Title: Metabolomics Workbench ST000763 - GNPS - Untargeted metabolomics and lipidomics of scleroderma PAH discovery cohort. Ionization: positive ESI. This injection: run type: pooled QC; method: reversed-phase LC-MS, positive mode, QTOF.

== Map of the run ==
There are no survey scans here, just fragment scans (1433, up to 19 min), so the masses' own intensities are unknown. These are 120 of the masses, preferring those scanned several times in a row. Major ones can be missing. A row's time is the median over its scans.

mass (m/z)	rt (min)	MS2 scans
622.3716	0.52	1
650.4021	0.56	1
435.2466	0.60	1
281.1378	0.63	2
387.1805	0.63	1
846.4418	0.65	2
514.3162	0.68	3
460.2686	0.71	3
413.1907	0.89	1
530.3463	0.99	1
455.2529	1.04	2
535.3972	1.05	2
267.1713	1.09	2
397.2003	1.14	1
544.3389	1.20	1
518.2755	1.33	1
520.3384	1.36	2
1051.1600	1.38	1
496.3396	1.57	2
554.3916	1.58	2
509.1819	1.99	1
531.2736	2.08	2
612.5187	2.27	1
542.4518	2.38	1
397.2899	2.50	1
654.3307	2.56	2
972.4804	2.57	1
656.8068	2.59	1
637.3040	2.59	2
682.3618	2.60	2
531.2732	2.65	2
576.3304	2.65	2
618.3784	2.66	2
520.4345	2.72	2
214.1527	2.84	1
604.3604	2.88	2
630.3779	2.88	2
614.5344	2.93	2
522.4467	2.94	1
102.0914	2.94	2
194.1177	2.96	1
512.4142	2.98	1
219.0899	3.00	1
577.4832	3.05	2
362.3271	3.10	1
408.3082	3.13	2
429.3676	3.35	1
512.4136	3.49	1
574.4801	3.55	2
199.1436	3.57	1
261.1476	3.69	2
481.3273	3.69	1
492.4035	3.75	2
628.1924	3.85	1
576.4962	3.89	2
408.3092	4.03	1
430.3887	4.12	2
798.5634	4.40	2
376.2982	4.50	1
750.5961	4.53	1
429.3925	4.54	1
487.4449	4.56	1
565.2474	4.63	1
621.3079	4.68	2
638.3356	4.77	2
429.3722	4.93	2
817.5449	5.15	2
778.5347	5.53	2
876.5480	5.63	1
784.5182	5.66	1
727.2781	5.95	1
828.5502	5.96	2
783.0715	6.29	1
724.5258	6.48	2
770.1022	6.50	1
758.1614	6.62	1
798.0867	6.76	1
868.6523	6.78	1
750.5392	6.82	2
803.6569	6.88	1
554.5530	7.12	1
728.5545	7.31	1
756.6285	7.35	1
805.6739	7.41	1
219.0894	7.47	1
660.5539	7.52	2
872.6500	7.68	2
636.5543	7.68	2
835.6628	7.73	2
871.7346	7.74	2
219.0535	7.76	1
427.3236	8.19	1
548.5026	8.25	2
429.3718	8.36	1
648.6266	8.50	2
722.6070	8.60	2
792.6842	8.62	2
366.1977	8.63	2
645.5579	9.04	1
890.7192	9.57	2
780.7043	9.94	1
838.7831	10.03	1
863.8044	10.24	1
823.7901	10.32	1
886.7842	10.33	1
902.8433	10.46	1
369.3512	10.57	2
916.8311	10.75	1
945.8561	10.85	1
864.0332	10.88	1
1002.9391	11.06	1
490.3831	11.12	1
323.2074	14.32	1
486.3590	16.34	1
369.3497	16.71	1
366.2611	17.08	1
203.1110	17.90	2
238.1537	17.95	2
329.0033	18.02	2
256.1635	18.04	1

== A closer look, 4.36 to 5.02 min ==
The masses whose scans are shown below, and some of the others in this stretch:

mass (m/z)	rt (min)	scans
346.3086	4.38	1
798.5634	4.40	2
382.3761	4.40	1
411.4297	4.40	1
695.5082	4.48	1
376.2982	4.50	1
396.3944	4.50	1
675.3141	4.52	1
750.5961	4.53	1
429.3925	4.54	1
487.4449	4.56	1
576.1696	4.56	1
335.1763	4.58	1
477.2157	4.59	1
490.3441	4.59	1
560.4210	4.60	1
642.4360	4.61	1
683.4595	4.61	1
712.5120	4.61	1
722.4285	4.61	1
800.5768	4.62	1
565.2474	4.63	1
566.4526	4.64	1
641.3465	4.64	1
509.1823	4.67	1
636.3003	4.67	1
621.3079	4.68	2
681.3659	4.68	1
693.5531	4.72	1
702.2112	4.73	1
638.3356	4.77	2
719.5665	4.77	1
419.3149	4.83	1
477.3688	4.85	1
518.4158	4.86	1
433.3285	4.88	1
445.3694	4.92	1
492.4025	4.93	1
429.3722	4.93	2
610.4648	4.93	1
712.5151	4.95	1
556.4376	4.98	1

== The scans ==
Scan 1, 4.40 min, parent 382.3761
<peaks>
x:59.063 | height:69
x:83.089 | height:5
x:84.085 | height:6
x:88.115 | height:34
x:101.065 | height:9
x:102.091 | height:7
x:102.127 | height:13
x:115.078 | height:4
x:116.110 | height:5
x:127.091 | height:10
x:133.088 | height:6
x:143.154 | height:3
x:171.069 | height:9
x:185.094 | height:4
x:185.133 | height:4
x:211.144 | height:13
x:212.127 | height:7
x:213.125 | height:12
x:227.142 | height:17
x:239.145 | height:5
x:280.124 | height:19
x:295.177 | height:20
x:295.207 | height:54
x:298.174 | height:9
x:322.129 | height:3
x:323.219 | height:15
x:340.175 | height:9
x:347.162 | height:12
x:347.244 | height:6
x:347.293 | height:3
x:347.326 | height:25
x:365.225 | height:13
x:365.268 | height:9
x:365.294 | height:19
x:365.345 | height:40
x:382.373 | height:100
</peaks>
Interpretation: Small ions: 143.154 C8H19N2+, 102.127 C6H16N+.

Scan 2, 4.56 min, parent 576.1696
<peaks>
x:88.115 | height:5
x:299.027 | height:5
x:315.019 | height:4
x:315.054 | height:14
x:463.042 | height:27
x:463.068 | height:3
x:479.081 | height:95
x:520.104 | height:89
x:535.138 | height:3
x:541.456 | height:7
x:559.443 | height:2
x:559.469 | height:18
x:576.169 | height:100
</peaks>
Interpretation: Ranked ion formulas (unconfirmed): C27H30NO13+ 0.36.

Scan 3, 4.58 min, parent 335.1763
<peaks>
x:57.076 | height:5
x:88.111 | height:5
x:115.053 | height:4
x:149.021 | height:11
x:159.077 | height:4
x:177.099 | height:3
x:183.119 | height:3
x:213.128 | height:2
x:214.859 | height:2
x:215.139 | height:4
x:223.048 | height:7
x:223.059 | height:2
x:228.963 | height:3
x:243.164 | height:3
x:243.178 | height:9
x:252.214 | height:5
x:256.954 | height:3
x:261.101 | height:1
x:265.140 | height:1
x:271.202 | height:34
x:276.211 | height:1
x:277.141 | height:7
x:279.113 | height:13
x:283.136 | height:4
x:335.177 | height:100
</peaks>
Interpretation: Ion formula probably C19H28O3P+. May be an in-source fragment.

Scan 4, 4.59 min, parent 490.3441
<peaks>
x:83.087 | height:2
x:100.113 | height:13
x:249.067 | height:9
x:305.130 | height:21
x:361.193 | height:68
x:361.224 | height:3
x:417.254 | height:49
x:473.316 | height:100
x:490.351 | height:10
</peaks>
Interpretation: Fragment formulas: 417.254 C25H38O3P+, 361.193 C21H30O3P+, 305.130 C17H22O3P+, 249.067 C13H14O3P+. Ion formula probably C29H49NO3P+. Estimated probability 0.64.

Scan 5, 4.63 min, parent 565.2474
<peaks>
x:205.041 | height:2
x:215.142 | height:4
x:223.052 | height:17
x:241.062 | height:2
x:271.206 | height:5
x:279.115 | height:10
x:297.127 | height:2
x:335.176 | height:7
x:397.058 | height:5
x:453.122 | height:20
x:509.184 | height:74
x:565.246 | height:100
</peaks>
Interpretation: Fragments: 509.184 C25H35O7P2+, 453.122 C21H27O7P2+, 223.052 C11H12O3P+. Ion formula probably C29H43O7P2+. Estimated probability 0.58.

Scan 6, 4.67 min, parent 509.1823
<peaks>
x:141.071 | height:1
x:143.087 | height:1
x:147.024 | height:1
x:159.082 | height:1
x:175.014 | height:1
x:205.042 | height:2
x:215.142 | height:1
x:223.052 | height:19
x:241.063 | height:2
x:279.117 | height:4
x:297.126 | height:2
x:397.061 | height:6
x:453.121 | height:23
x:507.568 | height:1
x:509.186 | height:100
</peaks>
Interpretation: Likely metal adduct ion. Estimated probability 0.66.

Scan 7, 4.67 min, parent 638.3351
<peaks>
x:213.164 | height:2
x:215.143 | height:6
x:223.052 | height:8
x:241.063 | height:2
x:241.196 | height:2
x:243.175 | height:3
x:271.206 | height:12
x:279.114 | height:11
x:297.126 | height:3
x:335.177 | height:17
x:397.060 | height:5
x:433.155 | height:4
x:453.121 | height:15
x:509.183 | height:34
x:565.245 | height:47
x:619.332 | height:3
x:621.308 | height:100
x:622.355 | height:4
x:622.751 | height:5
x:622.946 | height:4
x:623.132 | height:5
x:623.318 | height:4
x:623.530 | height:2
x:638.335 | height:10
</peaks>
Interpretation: Ion formula probably C33H54NO7P2+. This ion alone may not settle the call.

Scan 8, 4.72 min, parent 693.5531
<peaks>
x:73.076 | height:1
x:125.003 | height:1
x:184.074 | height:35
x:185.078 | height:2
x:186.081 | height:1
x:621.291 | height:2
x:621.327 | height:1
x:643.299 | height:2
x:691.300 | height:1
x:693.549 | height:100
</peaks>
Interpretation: Ranked ion formulas (unconfirmed): C37H78N2O7P+ 0.12.

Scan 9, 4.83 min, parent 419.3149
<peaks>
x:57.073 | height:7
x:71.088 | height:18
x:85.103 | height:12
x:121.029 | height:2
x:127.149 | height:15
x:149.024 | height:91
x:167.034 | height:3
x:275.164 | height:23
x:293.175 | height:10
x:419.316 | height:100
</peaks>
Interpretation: Likely Diisononyl phthalate, CC(C)CCCCCCOC(=O)c1ccccc1C(=O)OCCCCCCC(C)C or a close isomer (C26H42O4, [M+H]+). Estimated probability 0.76. Likely class: Benzene and substituted derivatives.

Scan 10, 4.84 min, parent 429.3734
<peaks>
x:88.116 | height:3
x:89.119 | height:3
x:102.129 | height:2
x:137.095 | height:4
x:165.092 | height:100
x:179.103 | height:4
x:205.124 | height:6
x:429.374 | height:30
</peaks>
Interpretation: Composition C29H49O2+; not identified further. A better scan would help confirm this. Estimated probability 0.96.

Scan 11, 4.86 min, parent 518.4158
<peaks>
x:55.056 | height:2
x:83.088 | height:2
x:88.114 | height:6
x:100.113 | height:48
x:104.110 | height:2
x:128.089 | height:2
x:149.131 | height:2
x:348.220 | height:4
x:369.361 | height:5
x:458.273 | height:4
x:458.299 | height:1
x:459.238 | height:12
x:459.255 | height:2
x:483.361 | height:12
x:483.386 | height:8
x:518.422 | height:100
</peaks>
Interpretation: Ranked ion formulas (unconfirmed): C32H56NO4+ 0.11. Small ions: 100.113 C6H14N+.

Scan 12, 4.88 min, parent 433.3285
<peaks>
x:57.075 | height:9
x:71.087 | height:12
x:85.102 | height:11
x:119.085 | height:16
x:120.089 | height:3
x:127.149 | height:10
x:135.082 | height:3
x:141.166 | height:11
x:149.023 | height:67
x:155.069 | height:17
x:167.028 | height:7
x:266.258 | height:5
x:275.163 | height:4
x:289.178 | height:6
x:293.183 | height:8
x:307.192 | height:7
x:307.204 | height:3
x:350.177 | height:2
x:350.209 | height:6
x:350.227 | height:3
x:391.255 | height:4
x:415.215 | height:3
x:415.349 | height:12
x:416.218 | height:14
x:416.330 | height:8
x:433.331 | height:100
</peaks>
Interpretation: C27H45O4+; most likely C27H44O4 as [M+H]+. No structure assigned. Estimated probability 0.80. Likely class: Benzene and substituted derivatives.

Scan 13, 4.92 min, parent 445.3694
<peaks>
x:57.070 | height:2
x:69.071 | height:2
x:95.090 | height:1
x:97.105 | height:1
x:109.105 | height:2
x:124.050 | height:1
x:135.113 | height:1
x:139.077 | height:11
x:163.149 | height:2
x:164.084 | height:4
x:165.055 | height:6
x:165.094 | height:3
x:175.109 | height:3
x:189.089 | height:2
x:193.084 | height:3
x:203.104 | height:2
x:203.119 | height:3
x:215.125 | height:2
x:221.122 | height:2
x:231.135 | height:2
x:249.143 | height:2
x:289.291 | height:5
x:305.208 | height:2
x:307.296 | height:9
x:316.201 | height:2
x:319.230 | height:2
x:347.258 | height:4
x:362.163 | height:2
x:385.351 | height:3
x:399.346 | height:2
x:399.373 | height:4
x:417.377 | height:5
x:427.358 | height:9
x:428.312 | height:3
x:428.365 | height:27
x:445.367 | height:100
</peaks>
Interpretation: Ion formula probably C29H49O3+. A better scan would help confirm this. Estimated probability 0.84.

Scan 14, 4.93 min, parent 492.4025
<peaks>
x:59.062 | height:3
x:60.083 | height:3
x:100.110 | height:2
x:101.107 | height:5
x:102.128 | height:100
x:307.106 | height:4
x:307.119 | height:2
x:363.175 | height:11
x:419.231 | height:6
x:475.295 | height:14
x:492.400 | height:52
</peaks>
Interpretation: Ranked ion formulas (unconfirmed): C30H54NO4+ 0.24. Small ions: 102.128 C6H16N+.

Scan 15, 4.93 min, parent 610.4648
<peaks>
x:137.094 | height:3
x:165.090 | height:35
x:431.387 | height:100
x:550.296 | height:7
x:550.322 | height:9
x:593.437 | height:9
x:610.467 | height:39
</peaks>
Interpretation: C35H64NO7+; most likely C35H60O7 as [M+NH4]+. No structure assigned. A better scan would help confirm this. Estimated probability 0.78.
Ranked candidates for C35H60O7 [M+NH4]+:
  Cc1c(C)c2c(c(C)c1OC1OC(CO)C(O)C(O)C1O)CCC(C)(CCCC(C)CCCC(C)CCCC(C)C)O2 (0.33)
  Cc1c(C)c2c(c(C)c1OC1OC(C(O)CO)C(O)C1O)CCC(C)(CCCC(C)CCCC(C)CCCC(C)C)O2 (0.03)
  other (0.64)

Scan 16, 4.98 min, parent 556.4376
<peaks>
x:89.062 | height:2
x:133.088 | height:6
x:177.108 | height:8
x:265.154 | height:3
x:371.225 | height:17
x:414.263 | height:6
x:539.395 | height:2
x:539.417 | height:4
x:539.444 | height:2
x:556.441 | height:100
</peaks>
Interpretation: Ion formula probably C28H62NO9+. A better scan would help confirm this.

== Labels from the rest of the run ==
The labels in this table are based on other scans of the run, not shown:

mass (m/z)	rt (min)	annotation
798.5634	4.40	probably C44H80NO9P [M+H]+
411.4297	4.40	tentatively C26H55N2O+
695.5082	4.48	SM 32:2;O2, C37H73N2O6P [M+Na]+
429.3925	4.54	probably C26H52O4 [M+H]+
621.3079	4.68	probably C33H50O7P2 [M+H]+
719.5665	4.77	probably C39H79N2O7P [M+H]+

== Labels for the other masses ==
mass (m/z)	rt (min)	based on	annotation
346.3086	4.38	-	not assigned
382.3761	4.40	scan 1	not assigned
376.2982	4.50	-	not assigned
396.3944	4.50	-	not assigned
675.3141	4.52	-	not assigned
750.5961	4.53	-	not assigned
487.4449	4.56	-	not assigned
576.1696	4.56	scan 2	not assigned
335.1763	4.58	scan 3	tentatively C19H28O3P+
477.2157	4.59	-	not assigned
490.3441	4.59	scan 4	tentatively C29H49NO3P+
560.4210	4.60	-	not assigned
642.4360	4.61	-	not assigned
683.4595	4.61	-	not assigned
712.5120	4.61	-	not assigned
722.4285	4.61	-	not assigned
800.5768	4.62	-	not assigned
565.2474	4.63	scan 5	tentatively C29H43O7P2+
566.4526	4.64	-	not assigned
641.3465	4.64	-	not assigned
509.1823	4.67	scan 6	probably a metal adduct ion
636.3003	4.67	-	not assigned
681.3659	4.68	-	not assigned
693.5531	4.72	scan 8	not assigned
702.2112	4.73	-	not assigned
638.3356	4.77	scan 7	tentatively C33H54NO7P2+
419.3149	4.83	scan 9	likely Diisononyl phthalate or an isomer, C26H42O4 [M+H]+, usually a lab contaminant
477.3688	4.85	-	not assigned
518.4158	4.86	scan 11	not assigned
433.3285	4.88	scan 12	probably C27H44O4 [M+H]+
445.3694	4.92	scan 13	tentatively C29H49O3+
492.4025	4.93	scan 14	not assigned
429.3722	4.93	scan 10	probably C29H49O2+
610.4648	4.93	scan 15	probably C35H60O7 [M+NH4]+
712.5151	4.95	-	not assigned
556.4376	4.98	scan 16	tentatively C28H62NO9+